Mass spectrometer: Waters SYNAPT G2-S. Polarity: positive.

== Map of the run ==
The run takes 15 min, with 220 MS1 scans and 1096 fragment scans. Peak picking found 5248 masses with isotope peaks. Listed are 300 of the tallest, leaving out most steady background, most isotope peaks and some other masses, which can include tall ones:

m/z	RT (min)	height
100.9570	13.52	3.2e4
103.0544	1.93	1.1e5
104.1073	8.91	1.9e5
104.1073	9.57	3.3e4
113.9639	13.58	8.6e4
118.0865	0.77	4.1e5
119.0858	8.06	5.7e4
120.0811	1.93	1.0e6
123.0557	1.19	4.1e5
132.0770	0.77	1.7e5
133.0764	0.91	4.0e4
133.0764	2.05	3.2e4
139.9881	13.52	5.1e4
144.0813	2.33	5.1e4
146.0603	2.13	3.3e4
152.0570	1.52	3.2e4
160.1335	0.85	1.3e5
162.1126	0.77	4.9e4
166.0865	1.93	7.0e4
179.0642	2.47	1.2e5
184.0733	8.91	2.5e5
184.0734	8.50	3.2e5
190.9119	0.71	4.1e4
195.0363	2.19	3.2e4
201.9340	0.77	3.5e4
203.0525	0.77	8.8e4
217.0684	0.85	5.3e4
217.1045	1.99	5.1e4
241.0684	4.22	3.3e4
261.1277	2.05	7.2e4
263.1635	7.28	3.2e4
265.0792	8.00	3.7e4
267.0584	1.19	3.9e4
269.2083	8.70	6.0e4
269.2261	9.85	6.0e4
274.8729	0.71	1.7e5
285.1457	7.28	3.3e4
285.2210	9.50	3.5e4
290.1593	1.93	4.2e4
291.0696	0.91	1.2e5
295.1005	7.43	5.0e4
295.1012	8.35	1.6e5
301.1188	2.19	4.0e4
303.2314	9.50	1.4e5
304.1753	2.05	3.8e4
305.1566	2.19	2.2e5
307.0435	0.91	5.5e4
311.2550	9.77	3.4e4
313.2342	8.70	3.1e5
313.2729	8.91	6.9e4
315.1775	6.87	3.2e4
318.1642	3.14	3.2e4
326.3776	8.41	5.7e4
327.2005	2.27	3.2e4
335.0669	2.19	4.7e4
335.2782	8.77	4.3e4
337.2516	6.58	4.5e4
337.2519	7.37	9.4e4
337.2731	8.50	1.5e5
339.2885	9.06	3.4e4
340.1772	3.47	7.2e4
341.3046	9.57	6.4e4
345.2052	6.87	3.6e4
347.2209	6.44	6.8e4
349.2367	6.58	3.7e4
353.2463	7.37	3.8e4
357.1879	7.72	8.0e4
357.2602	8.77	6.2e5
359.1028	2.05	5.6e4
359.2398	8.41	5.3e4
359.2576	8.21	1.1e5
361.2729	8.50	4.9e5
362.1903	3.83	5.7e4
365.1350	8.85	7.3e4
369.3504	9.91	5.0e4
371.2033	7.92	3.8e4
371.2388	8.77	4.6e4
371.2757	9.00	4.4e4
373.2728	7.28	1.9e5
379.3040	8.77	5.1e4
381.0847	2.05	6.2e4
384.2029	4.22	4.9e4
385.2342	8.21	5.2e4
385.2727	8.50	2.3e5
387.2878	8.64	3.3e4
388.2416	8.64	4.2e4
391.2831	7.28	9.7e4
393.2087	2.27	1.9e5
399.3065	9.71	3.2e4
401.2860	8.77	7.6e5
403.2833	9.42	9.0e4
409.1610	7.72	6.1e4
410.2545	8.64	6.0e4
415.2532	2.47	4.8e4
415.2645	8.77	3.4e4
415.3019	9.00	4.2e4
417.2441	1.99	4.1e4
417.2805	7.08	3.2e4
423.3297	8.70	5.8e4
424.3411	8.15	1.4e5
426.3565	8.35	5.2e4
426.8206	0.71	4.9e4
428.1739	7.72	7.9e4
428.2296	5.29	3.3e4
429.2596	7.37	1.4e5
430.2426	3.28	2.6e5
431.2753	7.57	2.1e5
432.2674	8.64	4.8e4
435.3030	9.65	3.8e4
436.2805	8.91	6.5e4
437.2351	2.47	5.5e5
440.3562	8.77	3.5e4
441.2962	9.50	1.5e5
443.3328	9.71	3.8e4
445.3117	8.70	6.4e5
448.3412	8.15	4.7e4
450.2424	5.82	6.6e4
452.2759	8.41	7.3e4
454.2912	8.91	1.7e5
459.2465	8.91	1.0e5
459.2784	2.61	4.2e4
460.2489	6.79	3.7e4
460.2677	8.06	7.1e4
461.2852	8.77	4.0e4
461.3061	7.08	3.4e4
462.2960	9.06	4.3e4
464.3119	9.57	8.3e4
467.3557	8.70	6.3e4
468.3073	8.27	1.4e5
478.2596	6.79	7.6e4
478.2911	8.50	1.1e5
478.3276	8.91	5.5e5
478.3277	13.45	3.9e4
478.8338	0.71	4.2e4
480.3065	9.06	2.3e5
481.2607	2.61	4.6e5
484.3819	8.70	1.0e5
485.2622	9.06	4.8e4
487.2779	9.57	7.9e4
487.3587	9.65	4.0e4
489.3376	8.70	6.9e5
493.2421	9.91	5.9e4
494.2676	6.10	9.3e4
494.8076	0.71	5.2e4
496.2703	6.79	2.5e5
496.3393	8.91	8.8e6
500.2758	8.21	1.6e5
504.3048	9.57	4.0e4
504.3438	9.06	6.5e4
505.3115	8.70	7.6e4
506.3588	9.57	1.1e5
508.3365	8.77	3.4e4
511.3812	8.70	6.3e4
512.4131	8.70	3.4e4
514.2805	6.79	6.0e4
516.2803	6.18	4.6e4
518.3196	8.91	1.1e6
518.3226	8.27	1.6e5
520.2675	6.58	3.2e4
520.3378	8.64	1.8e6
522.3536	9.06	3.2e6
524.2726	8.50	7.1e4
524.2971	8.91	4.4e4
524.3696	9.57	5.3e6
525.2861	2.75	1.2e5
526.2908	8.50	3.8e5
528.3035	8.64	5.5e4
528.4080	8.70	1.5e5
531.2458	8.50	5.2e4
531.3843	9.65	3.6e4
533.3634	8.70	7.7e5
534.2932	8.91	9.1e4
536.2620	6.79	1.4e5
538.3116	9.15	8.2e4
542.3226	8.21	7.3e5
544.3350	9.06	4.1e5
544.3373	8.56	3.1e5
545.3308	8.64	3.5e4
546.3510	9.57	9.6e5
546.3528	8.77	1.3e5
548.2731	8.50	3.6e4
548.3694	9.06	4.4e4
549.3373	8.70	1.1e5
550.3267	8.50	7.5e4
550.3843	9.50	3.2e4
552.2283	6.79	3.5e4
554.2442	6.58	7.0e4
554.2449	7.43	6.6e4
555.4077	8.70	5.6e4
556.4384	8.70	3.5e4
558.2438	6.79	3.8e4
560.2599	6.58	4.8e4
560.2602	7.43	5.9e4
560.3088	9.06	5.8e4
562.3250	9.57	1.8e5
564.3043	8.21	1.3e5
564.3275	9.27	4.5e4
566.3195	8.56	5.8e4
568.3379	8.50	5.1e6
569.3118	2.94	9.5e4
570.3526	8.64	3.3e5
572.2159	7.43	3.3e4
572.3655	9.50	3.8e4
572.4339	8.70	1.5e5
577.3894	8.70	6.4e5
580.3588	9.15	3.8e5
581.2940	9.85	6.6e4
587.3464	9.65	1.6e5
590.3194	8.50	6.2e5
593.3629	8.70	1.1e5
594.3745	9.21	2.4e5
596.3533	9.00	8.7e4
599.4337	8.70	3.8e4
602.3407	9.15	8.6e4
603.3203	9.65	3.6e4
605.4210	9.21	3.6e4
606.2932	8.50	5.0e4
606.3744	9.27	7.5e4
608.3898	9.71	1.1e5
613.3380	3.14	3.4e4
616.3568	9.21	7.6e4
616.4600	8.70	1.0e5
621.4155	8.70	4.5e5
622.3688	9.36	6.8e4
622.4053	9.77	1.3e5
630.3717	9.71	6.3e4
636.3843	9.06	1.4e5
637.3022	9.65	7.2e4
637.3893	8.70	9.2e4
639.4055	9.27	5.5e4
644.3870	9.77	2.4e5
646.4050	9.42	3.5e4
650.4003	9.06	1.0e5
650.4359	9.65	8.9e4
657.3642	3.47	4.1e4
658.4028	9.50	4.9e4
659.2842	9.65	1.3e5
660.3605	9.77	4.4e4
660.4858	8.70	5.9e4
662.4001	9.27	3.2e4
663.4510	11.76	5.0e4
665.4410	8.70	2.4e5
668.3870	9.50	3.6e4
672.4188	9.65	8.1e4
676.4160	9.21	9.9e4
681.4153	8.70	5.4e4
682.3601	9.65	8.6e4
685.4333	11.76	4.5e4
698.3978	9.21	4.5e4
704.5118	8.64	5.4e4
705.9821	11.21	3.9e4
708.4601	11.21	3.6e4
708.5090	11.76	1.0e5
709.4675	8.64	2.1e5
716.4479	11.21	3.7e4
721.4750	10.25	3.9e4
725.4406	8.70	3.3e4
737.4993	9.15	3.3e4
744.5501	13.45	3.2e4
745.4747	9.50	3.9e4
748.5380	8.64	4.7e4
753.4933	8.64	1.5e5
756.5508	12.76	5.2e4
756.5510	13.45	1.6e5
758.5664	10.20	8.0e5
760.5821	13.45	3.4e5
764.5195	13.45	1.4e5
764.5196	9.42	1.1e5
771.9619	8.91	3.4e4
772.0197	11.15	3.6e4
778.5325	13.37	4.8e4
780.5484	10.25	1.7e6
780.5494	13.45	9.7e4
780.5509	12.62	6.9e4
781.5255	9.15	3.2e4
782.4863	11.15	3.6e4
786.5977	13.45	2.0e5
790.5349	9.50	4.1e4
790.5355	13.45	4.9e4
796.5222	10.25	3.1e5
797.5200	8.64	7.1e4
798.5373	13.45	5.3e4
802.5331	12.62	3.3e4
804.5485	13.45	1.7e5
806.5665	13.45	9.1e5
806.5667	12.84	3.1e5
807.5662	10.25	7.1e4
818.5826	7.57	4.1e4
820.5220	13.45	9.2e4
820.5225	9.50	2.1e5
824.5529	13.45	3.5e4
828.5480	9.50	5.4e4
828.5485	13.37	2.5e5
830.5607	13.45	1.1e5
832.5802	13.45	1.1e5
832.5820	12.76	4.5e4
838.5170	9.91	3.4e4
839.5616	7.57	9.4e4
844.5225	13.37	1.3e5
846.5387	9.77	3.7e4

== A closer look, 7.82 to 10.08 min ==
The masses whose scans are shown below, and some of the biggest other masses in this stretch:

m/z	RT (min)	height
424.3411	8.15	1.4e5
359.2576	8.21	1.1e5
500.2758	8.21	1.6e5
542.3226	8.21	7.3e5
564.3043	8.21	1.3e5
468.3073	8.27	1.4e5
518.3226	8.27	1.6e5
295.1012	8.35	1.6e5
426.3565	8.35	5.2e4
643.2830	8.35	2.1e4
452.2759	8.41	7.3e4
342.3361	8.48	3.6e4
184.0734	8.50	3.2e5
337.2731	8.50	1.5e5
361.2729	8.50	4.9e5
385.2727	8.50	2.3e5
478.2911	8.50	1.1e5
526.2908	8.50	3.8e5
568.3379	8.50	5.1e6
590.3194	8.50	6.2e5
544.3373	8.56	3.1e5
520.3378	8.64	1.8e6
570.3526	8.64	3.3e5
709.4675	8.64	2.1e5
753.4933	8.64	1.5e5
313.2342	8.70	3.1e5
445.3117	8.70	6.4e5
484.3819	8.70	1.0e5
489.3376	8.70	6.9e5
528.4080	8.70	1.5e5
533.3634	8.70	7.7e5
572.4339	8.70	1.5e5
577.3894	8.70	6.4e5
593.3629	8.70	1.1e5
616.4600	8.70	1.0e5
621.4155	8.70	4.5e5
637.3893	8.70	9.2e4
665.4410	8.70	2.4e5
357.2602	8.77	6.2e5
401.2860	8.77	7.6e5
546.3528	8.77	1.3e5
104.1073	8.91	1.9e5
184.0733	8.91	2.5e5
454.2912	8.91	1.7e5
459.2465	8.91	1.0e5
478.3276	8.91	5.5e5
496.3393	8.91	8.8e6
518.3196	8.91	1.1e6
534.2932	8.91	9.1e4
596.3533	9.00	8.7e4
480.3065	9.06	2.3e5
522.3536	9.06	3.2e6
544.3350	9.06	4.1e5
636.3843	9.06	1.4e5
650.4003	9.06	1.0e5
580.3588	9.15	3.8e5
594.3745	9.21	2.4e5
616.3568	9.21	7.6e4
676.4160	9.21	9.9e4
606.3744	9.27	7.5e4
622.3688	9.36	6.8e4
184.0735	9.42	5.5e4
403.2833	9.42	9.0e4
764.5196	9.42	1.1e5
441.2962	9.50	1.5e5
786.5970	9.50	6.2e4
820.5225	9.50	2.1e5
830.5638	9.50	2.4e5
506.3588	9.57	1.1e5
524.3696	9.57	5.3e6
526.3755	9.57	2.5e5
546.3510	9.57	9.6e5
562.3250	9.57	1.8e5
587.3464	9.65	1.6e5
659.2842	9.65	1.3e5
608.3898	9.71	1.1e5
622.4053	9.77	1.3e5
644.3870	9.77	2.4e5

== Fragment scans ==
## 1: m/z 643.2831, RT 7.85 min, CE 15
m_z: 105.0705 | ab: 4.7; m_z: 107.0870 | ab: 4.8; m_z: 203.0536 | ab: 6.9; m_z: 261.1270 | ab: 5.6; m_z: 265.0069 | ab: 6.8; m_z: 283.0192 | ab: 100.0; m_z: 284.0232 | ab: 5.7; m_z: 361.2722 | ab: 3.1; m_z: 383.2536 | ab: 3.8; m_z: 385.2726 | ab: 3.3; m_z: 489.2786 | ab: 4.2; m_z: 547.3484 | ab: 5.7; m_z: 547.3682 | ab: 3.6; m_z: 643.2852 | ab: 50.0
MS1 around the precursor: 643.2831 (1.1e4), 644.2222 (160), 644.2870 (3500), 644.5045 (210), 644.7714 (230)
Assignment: Likely the lipid LPI 20:4 (C29H49O12P, [M+Na]+).
Peak assignments: 105.0705 C8H9+; 203.0536 C6H12NaO6+; 283.0192 C6H13NaO9P+; 489.2786 C28H42O5P+; 643.2852 C29H49NaO12P+ precursor

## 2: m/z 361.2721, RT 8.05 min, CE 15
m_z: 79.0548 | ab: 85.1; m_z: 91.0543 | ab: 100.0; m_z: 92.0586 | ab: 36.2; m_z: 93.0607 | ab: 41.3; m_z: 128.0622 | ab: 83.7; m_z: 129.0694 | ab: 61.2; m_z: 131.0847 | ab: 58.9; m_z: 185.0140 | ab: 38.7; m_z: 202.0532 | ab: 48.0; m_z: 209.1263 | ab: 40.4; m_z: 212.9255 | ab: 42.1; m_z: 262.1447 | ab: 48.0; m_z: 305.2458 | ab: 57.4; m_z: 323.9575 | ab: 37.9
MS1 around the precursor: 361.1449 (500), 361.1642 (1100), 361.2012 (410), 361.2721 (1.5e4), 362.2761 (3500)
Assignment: No formula scored well. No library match.

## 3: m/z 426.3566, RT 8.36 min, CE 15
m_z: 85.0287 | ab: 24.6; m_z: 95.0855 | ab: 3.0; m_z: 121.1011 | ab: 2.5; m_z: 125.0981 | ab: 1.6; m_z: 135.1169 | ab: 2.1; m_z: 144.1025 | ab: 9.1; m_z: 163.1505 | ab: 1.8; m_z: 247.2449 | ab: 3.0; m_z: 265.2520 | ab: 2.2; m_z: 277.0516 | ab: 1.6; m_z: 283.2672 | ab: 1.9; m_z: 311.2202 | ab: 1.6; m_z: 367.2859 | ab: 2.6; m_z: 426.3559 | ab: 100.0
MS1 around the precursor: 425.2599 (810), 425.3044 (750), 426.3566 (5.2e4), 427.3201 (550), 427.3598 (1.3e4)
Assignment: Level 3: CAR 18:1 | C25H47NO4 | [M+H]+.
Peak assignments: 85.0287 C4H5O2+; 95.0855 C7H11+; 121.1011 C9H13+; 135.1169 C10H15+; 144.1025 C7H14NO2+; 265.2520 C18H33O+; 367.2859 C22H39O4+; 426.3559 C25H48NO4+ precursor

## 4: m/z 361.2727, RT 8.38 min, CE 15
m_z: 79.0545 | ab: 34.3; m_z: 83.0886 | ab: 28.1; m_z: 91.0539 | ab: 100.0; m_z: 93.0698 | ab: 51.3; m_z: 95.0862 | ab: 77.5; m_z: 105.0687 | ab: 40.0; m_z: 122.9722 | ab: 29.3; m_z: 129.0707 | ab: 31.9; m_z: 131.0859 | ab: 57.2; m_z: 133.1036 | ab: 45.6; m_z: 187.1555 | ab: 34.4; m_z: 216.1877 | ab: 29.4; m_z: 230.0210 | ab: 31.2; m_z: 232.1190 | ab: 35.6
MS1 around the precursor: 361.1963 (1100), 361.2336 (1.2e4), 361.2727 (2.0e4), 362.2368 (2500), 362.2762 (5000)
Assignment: Composition C23H37O3+; not identified further.

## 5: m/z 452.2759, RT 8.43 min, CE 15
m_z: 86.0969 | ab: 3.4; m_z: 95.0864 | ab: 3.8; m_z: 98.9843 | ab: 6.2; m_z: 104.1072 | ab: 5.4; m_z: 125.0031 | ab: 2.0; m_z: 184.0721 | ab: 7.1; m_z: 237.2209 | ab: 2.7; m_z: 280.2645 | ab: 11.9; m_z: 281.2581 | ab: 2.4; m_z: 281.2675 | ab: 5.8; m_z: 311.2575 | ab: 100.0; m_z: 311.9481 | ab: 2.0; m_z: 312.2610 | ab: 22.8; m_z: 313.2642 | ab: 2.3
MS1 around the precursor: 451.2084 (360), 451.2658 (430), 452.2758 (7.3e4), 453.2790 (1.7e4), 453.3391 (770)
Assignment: Composition C21H43NO7P+; not identified further.
Peak assignments: 98.9843 H4O4P+; 104.1072 C5H14NO+; 280.2645 C18H34NO+; 311.2575 C19H35O3+

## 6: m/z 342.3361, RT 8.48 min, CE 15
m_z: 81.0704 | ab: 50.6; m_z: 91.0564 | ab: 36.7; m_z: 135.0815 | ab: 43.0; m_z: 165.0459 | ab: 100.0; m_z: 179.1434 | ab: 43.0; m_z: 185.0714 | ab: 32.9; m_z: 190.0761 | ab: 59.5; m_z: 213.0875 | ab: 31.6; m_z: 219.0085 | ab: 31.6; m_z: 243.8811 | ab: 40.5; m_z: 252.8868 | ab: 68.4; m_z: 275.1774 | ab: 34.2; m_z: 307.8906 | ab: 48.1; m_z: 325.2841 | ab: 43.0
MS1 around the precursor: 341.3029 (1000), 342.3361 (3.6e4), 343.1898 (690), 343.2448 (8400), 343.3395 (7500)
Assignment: No formula scored well. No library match.

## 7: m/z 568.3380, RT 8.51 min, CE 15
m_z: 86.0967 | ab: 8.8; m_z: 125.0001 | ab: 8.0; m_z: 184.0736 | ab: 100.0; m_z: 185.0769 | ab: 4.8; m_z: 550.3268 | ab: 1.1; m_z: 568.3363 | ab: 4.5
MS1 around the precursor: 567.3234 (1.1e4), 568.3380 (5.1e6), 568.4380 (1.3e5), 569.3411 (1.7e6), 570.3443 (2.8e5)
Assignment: Composition C30H51NO7P+; not identified further.
Peak assignments: 86.0967 C5H12N+; 125.0001 C2H6O4P+; 184.0736 C5H15NO4P+; 568.3363 C30H51NO7P+ precursor

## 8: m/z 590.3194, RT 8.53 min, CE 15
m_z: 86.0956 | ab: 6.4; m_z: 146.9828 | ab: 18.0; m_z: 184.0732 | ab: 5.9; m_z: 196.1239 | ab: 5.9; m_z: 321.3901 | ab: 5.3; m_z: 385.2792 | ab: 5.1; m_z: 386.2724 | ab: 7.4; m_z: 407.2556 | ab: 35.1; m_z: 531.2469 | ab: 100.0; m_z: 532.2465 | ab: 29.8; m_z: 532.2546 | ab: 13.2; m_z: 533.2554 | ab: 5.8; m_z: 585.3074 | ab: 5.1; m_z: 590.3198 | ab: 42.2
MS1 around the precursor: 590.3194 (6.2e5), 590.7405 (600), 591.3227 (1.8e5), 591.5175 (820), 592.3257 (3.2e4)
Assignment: Comes out with scan 7, and together they fit one molecule, C30H50NO7P, as [M+H]+ there and [M+Na]+ here. Tentatively the lipid LPC 22:6 (C30H50NO7P, [M+Na]+).
Peak assignments: 86.0956 C5H12N+; 146.9828 C2H5NaO4P+; 531.2469 C27H41NaO7P+; 532.2465 C26H40NNaO7P+; 532.2546 C27H42NaO7P+•; 590.3198 C30H50NNaO7P+ precursor

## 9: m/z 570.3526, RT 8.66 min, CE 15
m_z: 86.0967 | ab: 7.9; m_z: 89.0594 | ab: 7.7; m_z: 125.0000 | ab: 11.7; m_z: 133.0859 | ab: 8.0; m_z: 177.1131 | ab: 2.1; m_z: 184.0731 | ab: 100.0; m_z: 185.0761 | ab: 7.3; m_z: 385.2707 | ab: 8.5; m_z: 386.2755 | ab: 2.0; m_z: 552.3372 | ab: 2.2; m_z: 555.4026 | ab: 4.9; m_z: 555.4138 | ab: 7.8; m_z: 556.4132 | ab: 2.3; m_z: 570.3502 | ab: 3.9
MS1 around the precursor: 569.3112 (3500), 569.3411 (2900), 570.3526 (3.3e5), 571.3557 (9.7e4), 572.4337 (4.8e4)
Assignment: Composition C30H53NO7P+; not identified further. Likely class: Glycerophospholipids.
Peak assignments: 86.0967 C5H12N+; 125.0000 C2H6O4P+; 184.0731 C5H15NO4P+; 385.2707 C18H42O6P+; 570.3502 C30H53NO7P+ precursor

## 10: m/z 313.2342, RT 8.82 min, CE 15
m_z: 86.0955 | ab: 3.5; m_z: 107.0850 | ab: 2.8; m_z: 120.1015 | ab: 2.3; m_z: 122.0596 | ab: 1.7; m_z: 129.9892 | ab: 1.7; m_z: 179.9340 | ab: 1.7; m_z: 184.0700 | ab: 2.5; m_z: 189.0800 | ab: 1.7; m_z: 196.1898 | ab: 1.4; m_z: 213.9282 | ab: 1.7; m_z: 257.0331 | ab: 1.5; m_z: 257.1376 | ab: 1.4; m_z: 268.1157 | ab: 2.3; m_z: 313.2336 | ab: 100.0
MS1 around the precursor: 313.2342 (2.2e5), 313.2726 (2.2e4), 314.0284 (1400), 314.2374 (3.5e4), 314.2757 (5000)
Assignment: No formula scored well. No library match.

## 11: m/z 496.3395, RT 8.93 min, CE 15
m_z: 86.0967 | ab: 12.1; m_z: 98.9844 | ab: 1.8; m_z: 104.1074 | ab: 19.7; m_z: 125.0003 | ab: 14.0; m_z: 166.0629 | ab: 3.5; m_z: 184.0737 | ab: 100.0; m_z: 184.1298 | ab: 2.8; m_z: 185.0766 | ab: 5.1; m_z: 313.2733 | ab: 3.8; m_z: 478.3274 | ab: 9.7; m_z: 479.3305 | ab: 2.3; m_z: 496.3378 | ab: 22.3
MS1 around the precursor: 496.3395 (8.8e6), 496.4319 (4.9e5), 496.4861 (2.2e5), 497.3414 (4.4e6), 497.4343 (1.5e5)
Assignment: Lipid: LPC 16:0 (C24H50NO7P, [M+H]+).
Peak assignments: 86.0967 C5H12N+; 104.1074 C5H14NO+; 125.0003 C2H6O4P+; 184.0737 C5H15NO4P+; 478.3274 C24H49NO6P+; 496.3378 C24H51NO7P+ precursor

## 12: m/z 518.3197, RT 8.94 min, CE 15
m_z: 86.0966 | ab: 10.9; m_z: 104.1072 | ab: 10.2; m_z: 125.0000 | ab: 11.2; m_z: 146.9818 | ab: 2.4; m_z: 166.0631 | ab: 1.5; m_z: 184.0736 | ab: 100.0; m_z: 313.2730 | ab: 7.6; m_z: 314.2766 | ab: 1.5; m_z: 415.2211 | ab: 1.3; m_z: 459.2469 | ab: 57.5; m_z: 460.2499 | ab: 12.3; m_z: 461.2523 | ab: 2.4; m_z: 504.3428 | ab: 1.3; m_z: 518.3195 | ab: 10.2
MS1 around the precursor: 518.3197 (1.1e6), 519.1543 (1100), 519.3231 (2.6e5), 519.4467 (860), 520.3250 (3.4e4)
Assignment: Elutes with scan 11, and the two masses fit one molecule, C24H50NO7P, as [M+H]+ there and [M+Na]+ here. The ion is then C24H50NNaO7P+.
Peak assignments: 86.0966 C5H12N+; 104.1072 C5H14NO+; 313.2730 C19H37O3+; 459.2469 C21H41NaO7P+; 518.3195 C24H50NNaO7P+ precursor

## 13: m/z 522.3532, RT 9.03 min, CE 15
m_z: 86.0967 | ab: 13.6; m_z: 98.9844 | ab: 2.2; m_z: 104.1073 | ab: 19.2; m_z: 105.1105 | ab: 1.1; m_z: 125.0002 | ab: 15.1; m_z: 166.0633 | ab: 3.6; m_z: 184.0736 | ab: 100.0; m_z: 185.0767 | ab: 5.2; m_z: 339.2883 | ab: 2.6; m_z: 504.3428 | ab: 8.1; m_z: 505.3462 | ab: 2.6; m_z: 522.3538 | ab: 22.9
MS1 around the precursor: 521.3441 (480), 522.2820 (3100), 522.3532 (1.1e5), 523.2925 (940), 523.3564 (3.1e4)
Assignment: Fragments are those of a lysophosphatidylcholine. Mass fits LPC 18:1, C26H52NO7P, as [M+H]+. The chain is known only by its carbons and double bonds.
Peak assignments: 86.0967 C5H12N+; 104.1073 C5H14NO+; 125.0002 C2H6O4P+; 184.0736 C5H15NO4P+; 504.3428 C26H51NO6P+; 522.3538 C26H53NO7P+ precursor

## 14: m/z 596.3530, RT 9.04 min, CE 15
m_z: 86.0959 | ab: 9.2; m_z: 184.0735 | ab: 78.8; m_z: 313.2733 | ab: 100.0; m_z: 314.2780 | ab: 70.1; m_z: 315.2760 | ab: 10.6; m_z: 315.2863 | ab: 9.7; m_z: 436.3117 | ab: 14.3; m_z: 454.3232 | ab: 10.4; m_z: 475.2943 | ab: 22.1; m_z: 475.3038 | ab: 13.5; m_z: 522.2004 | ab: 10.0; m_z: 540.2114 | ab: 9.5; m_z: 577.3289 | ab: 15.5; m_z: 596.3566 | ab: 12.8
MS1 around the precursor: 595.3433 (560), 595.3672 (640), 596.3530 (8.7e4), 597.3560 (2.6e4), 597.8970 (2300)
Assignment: Tentatively the lipid PE 23:1;O2 (C28H54NO10P, [M+H]+). This spectrum alone may not be enough to confirm it.
Peak assignments: 86.0959 C5H12N+; 184.0735 C5H15NO4P+; 313.2733 C19H37O3+; 436.3117 C26H45O3P+•; 454.3232 C26H47O4P+•; 475.3038 C21H48O9P+; 596.3566 C28H55NO10P+ precursor

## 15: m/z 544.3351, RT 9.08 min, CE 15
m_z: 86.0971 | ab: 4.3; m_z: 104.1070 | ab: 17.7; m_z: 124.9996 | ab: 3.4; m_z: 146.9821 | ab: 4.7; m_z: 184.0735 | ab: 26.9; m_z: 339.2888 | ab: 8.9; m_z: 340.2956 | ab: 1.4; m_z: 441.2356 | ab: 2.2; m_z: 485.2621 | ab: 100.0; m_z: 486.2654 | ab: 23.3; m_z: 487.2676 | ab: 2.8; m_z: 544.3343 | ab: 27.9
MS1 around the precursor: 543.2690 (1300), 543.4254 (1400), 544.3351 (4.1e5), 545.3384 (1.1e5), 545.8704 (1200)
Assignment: Appears at about the same time as scan 13, and the two masses fit one molecule, C26H52NO7P, as [M+H]+ there and [M+Na]+ here. C26H52NO7P, [M+Na]+: LPC 18:1 or an isomer (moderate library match).
Peak assignments: 86.0971 C5H12N+; 104.1070 C5H14NO+; 146.9821 C2H5NaO4P+; 485.2621 C23H43NaO7P+; 544.3343 C26H52NNaO7P+ precursor

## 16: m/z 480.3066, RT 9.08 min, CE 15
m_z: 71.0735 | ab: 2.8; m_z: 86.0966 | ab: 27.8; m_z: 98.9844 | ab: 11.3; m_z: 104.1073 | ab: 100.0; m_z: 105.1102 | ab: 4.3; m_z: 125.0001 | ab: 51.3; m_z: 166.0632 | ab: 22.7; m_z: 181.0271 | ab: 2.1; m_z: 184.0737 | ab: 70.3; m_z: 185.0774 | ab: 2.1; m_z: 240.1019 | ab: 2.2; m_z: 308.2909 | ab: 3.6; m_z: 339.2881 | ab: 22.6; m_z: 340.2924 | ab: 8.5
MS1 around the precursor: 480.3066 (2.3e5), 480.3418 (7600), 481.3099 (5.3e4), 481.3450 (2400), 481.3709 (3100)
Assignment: Composition C23H47NO7P+; not identified further.
Peak assignments: 86.0966 C5H12N+; 98.9844 H4O4P+; 104.1073 C5H14NO+; 125.0001 C2H6O4P+; 166.0632 C5H13NO3P+; 184.0737 C5H15NO4P+; 339.2881 C21H39O3+

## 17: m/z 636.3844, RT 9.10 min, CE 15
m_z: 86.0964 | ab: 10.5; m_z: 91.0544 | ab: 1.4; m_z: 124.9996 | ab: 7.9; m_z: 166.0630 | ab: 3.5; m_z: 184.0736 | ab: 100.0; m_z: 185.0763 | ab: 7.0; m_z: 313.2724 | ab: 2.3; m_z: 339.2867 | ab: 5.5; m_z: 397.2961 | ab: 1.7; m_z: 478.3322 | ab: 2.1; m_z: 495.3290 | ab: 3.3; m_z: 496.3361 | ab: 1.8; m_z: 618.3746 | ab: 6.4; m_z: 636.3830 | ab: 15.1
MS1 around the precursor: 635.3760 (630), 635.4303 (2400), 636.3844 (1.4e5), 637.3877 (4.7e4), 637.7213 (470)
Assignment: Ion formula probably C31H59NO10P+.
Peak assignments: 86.0964 C5H12N+; 124.9996 C2H6O4P+; 184.0736 C5H15NO4P+; 618.3746 C31H57NO9P+; 636.3830 C31H59NO10P+ precursor

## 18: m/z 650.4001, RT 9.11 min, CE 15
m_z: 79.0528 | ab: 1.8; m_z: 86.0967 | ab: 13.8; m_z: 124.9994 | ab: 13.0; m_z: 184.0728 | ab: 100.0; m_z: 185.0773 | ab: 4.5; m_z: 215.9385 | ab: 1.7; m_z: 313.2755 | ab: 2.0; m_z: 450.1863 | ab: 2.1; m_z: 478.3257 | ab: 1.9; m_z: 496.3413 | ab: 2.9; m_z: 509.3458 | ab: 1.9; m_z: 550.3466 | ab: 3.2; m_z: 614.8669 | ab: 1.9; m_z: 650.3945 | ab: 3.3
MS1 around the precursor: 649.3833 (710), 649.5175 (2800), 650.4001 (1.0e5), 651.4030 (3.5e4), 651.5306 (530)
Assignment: [M]+ of PC 24:2;O2, C32H61NO10P.
Peak assignments: 86.0967 C5H12N+; 124.9994 C2H6O4P+; 184.0728 C5H15NO4P+

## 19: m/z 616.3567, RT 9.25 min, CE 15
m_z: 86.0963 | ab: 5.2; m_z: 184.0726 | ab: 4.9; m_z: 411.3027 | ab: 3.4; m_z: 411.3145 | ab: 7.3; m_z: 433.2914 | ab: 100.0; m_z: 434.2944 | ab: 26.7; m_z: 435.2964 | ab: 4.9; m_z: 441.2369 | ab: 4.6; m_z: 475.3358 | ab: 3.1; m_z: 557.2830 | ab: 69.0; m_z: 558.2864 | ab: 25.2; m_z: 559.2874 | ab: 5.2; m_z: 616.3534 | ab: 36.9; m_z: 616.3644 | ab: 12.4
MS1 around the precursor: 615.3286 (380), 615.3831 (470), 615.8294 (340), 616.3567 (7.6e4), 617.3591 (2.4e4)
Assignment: [M+Na]+ of PC 21:1;O, C29H56NO9P.
Peak assignments: 86.0963 C5H12N+; 433.2914 C24H42NaO5+; 441.2369 C21H39NaO6P+; 557.2830 C26H47NaO9P+; 616.3534 C29H56NNaO9P+ precursor; 616.3644 C29H56NNaO9P+ precursor

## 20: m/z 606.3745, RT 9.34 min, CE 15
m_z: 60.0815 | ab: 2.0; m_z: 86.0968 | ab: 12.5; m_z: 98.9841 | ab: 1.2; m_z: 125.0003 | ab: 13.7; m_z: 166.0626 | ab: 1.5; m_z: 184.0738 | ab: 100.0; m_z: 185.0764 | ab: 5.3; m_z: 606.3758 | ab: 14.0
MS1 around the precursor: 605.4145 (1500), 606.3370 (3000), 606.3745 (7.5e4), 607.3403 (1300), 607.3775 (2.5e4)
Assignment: Tentatively the lipid PC 22:2;O (C30H56NO9P, [M+H]+).
Peak assignments: 86.0968 C5H12N+; 125.0003 C2H6O4P+; 184.0738 C5H15NO4P+; 606.3758 C30H57NO9P+ precursor

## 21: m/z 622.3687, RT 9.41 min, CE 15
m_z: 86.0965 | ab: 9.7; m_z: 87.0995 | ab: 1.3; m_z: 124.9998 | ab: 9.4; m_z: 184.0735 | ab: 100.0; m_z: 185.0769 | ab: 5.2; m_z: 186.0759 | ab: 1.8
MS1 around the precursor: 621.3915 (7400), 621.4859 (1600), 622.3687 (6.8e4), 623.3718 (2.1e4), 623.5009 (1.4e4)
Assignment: Composition C30H57NO10P+; not identified further.
Peak assignments: 86.0965 C5H12N+; 124.9998 C2H6O4P+; 184.0735 C5H15NO4P+

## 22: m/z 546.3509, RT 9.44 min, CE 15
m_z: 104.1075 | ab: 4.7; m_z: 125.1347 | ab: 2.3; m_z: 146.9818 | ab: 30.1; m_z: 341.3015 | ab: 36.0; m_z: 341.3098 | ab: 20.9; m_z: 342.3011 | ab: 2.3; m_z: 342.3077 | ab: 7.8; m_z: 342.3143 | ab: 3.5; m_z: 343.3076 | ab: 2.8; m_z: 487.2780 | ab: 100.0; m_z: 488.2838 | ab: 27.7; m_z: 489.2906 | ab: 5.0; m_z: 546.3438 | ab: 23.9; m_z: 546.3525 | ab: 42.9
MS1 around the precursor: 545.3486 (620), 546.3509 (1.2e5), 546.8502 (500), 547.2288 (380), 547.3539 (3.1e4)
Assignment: Tentatively the lipid LPC 18:0 (C26H54NO7P, [M+Na]+).
Peak assignments: 104.1075 C5H14NO+; 146.9818 C2H5NaO4P+; 341.3098 C24H39N+•; 487.2780 C23H45NaO7P+; 546.3525 C26H54NNaO7P+ precursor

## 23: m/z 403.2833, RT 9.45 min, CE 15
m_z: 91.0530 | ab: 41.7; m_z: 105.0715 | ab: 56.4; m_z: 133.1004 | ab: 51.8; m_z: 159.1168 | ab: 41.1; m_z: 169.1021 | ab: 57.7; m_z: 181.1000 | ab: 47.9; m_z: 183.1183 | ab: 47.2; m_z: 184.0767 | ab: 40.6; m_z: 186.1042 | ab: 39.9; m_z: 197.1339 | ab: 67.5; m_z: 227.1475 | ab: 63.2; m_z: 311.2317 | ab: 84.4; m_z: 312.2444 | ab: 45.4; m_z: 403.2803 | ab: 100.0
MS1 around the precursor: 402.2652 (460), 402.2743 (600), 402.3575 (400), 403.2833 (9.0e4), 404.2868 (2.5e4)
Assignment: No formula scored well. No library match.

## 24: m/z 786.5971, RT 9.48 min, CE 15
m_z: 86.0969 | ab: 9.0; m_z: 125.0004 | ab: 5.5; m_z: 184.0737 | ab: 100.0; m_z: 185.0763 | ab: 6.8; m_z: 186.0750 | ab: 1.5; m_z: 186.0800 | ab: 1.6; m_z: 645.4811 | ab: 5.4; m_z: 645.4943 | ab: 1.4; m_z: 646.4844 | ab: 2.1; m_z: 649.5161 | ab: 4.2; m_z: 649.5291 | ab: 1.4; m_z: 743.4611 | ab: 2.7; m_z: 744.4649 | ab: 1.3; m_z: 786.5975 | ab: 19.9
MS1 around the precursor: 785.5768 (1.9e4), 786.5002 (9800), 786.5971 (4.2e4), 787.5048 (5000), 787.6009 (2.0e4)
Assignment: Lipid: PC 36:2 (C44H84NO8P, [M+H]+).
Peak assignments: 86.0969 C5H12N+; 125.0004 C2H6O4P+; 184.0737 C5H15NO4P+; 649.5161 C36H74O7P+; 786.5975 C44H85NO8P+ precursor

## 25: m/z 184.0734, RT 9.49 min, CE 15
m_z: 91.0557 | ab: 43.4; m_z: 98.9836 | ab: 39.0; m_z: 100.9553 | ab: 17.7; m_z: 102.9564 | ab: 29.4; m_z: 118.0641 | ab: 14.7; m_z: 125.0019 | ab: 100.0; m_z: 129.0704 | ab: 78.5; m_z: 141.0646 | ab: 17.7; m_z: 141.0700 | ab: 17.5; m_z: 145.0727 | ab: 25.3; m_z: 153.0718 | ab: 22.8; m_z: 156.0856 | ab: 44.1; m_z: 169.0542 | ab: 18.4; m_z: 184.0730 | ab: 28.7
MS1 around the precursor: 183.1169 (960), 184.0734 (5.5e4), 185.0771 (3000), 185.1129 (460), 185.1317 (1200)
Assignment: Ion formula probably C5H15NO4P+. A better scan would help confirm this. Some main peaks are unassigned, so the spectrum may be mixed.

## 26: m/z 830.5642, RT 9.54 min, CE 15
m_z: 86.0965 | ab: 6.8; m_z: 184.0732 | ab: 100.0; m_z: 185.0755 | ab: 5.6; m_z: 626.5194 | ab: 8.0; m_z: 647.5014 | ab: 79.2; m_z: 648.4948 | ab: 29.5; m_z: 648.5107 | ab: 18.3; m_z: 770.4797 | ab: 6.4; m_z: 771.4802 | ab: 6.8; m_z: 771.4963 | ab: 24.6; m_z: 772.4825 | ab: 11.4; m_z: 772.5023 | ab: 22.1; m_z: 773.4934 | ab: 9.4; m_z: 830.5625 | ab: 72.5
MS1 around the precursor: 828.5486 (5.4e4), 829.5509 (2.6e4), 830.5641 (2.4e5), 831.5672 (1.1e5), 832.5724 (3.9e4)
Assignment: Comes out with scan 24, and together they fit one molecule, C44H84NO8P, as [M+H]+ there and [M+2Na-H]+ here. Without that clue: Ion formula probably C46H82NNaO8P+. This spectrum alone may not be enough to confirm it.
Peak assignments: 86.0965 C5H12N+; 771.4963 C43H73NaO8P+; 772.5023 C43H74NaO8P+•; 830.5625 C46H82NNaO8P+ precursor

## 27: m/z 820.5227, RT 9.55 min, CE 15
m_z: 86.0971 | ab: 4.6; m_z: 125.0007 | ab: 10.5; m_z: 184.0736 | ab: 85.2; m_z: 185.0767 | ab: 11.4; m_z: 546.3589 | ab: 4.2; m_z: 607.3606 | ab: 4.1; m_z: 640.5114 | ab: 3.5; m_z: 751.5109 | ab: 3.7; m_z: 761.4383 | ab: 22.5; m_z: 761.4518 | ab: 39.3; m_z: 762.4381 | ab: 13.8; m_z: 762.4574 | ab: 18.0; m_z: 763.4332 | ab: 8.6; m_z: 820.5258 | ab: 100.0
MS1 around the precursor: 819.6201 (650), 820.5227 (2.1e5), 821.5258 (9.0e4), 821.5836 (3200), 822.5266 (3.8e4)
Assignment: Ion formula probably C42H81KNNaO8P+. Another ion of the same compound would help confirm this.
Peak assignments: 86.0971 C5H12N+; 761.4518 C39H72KNaO8P+; 820.5258 C42H81KNNaO8P+ precursor

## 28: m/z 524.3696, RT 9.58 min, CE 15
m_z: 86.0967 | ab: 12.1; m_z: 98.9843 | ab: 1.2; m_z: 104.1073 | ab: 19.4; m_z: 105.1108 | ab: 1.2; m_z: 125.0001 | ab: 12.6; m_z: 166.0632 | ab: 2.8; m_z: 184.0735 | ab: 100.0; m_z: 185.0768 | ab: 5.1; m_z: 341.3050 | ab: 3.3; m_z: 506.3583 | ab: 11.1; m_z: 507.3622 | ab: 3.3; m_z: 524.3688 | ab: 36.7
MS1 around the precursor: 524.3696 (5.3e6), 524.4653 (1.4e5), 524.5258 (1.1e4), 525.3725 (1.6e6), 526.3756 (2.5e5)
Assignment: Elutes with scan 22, and the two masses fit one molecule, C26H54NO7P, as [M+Na]+ there and [M+H]+ here. LPC 18:0, C26H54NO7P, [M+H]+; lysophosphatidylcholine by its class-specific fragments.
Peak assignments: 86.0967 C5H12N+; 104.1073 C5H14NO+; 125.0001 C2H6O4P+; 184.0735 C5H15NO4P+; 506.3583 C26H53NO6P+; 524.3688 C26H55NO7P+ precursor

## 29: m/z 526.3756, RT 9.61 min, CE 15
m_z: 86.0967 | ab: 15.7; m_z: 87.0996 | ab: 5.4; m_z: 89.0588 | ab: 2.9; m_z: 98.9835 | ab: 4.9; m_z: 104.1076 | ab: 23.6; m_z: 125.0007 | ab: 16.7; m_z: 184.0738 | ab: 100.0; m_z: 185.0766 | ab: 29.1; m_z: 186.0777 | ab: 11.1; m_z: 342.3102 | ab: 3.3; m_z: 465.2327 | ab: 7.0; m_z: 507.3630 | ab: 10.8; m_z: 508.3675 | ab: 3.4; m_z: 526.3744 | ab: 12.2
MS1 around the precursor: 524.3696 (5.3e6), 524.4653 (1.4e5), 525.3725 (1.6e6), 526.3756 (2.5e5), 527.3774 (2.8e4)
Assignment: Composition C26H55NO7P+; not identified further. What was isolated is the M+2 isotope of that ion.

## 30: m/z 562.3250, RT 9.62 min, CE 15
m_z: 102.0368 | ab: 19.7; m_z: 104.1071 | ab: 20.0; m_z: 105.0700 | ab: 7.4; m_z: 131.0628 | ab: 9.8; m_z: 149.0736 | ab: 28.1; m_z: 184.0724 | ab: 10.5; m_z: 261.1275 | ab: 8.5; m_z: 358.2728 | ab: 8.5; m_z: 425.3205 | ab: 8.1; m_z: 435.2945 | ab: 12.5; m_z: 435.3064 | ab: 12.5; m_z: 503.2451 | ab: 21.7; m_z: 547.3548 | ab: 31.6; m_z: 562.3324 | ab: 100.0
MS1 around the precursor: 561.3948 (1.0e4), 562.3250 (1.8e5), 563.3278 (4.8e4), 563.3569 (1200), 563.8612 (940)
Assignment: Comes out with scan 28, and together they fit one molecule, C26H54NO7P, as [M+H]+ there and [M+K]+ here. So this ion is probably C26H54KNO7P+.

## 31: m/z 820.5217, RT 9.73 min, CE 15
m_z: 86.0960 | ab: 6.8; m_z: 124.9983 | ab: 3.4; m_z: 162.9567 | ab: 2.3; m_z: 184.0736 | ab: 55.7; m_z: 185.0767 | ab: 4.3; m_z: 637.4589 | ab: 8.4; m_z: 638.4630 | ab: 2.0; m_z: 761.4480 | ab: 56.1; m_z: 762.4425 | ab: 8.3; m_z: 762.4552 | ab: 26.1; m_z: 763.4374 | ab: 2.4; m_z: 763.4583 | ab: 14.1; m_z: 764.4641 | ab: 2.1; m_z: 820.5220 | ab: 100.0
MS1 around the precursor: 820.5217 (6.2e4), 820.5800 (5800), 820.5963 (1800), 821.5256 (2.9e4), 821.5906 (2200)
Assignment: Ion formula probably C42H81KNNaO8P+. Another ion of the same compound would help confirm this.
Peak assignments: 86.0960 C5H12N+; 761.4480 C39H72KNaO8P+; 762.4425 C38H71KNNaO8P+; 820.5220 C42H81KNNaO8P+ precursor

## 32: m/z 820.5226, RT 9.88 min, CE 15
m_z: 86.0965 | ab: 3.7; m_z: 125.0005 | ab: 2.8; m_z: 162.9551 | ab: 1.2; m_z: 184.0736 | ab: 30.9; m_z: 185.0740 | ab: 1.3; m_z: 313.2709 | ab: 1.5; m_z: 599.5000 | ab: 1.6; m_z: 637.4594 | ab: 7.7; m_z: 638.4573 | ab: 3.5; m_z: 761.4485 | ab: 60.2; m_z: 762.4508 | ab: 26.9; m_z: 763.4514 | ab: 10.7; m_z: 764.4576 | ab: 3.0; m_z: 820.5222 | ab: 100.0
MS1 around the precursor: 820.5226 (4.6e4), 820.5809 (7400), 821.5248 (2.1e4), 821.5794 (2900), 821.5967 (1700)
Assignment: Ion formula probably C42H81KNNaO8P+. Another ion of the same compound would help confirm this.
Peak assignments: 86.0965 C5H12N+; 761.4485 C39H72KNaO8P+; 820.5222 C42H81KNNaO8P+ precursor

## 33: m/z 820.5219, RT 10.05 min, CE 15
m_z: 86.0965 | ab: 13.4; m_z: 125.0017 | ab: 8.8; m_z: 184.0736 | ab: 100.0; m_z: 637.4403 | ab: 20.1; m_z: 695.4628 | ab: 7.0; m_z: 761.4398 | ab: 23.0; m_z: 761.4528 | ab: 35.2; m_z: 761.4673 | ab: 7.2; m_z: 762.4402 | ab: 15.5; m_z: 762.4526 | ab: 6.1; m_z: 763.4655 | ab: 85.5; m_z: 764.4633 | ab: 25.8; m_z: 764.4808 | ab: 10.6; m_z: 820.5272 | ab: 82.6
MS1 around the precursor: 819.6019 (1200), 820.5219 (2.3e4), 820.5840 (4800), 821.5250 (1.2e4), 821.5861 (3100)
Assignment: Ion formula probably C42H81KNNaO8P+. Another ion of the same compound would help confirm this.
Peak assignments: 86.0965 C5H12N+; 761.4528 C39H72KNaO8P+; 763.4655 C39H74KNaO8P+; 764.4633 C38H73KNNaO8P+; 820.5272 C42H81KNNaO8P+ precursor

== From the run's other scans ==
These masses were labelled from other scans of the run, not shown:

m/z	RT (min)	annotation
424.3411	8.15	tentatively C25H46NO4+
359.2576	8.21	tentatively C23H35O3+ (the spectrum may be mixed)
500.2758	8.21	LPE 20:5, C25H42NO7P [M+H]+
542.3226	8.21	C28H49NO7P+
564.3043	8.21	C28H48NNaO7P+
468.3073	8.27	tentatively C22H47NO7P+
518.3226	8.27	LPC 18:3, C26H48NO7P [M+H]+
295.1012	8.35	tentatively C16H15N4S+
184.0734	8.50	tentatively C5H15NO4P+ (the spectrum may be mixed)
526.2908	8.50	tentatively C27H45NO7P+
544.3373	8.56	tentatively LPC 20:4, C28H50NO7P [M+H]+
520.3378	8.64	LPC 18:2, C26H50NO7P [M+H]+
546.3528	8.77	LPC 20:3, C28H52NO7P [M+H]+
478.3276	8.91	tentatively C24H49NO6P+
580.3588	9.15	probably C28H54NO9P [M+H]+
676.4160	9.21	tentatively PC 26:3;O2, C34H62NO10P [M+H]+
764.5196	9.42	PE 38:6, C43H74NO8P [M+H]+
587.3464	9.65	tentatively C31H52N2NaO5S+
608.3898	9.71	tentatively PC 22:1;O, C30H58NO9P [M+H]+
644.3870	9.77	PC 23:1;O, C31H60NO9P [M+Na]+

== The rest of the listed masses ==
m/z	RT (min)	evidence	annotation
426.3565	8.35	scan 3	CAR 18:1, C25H47NO4 [M+H]+
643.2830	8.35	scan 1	likely LPI 20:4, C29H49O12P [M+Na]+
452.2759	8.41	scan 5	C21H43NO7P+
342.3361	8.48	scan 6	no label
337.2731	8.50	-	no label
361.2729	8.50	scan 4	probably C23H37O3+
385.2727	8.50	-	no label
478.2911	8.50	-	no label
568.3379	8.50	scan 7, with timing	probably [M+H]+ of the molecule that gives 590.3194 (tentatively LPC 22:6)
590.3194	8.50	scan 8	tentatively LPC 22:6, C30H50NO7P [M+Na]+
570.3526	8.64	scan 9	C30H53NO7P+
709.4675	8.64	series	likely an ethoxylated polymer, in a series 44.026 Da apart in neutral mass
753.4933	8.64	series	likely an ethoxylated polymer, in a series 44.026 Da apart in neutral mass
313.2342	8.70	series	likely an ethoxylated polymer, in a series 44.026 Da apart in neutral mass
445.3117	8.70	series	likely an ethoxylated polymer, in a series 44.026 Da apart in neutral mass
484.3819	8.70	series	likely an ethoxylated polymer, in a series 44.026 Da apart in neutral mass
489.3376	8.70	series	likely an ethoxylated polymer, in a series 44.026 Da apart in neutral mass
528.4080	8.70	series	likely an ethoxylated polymer, in a series 44.026 Da apart in neutral mass
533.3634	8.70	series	likely an ethoxylated polymer, in a series 44.026 Da apart in neutral mass
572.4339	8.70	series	likely an ethoxylated polymer, in a series 44.026 Da apart in neutral mass
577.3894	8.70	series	likely an ethoxylated polymer, in a series 44.026 Da apart in neutral mass
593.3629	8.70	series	likely an ethoxylated polymer, in a series 44.026 Da apart in neutral mass
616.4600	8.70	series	likely an ethoxylated polymer, in a series 44.026 Da apart in neutral mass
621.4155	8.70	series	likely an ethoxylated polymer, in a series 44.026 Da apart in neutral mass
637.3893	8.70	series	likely an ethoxylated polymer, in a series 44.026 Da apart in neutral mass
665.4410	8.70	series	likely an ethoxylated polymer, in a series 44.026 Da apart in neutral mass
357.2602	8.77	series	likely an ethoxylated polymer, in a series 44.026 Da apart in neutral mass
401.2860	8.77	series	likely an ethoxylated polymer, in a series 44.026 Da apart in neutral mass
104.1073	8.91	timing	probably an in-source fragment of the molecule that gives 496.3393 (LPC 16:0)
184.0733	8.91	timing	probably an in-source fragment of the molecule that gives 496.3393 (LPC 16:0)
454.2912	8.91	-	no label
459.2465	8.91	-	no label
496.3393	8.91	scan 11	LPC 16:0, C24H50NO7P [M+H]+
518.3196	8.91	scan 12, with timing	probably [M+Na]+ of the molecule that gives 496.3393 (LPC 16:0)
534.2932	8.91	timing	probably [M+K]+ of the molecule that gives 496.3393 (LPC 16:0)
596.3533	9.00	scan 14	tentatively PE 23:1;O2, C28H54NO10P [M+H]+
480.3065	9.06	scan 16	C23H47NO7P+
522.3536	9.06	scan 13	LPC 18:1, C26H52NO7P [M+H]+
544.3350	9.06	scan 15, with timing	probably [M+Na]+ of the molecule that gives 522.3536 (LPC 18:1)
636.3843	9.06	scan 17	tentatively C31H59NO10P+
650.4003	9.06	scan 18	PC 24:2;O2, C32H61NO10P [M]+
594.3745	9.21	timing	probably [M+H]+ of the molecule that gives 616.3568 (PC 21:1;O)
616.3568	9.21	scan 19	PC 21:1;O, C29H56NO9P [M+Na]+
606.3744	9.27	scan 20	tentatively PC 22:2;O, C30H56NO9P [M+H]+
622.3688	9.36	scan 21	C30H57NO10P+
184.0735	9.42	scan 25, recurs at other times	tentatively C5H15NO4P+ (the spectrum may be mixed) (perhaps background, or a peak's tail)
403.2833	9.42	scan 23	no label
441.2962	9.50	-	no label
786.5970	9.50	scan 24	PC 36:2, C44H84NO8P [M+H]+
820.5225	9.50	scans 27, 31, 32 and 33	tentatively C42H81KNNaO8P+
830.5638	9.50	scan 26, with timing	tentatively C46H82NNaO8P+, though it may just be [M+2Na-H]+ of the molecule that gives 786.5970 (PC 36:2)
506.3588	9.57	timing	probably [M+H-H2O]+ of the molecule that gives 524.3696 (LPC 18:0)
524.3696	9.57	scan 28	LPC 18:0, C26H54NO7P [M+H]+
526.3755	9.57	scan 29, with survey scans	probably an isotope peak of 524.3696
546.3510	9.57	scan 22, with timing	probably [M+Na]+ of the molecule that gives 524.3696 (LPC 18:0)
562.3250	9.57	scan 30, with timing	probably [M+K]+ of the molecule that gives 524.3696 (LPC 18:0)
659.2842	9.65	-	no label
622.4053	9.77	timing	probably [M+H]+ of the molecule that gives 644.3870 (PC 23:1;O)

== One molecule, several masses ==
- At 8.50 min, 2 masses probably come from one molecule, tentatively LPC 22:6 (C30H50NO7P): 590.3194 [M+Na]+ and 568.3379 [M+H]+.
- At 8.91 min, 5 masses probably come from one molecule, LPC 16:0 (C24H50NO7P): 496.3393 [M+H]+, 518.3196 [M+Na]+, 534.2932 [M+K]+, 104.1073 fragment and 184.0733 fragment.
- At 9.06 min, 2 masses probably come from one molecule, LPC 18:1 (C26H52NO7P): 522.3536 [M+H]+ and 544.3350 [M+Na]+.
- At 9.21 min, 2 masses probably come from one molecule, PC 21:1;O (C29H56NO9P): 616.3568 [M+Na]+ and 594.3745 [M+H]+.
- At 9.57 min, 4 masses probably come from one molecule, LPC 18:0 (C26H54NO7P): 524.3696 [M+H]+, 546.3510 [M+Na]+, 562.3250 [M+K]+ and 506.3588 [M+H-H2O]+.
- At 9.77 min, 2 masses probably come from one molecule, PC 23:1;O (C31H60NO9P): 644.3870 [M+Na]+ and 622.4053 [M+H]+.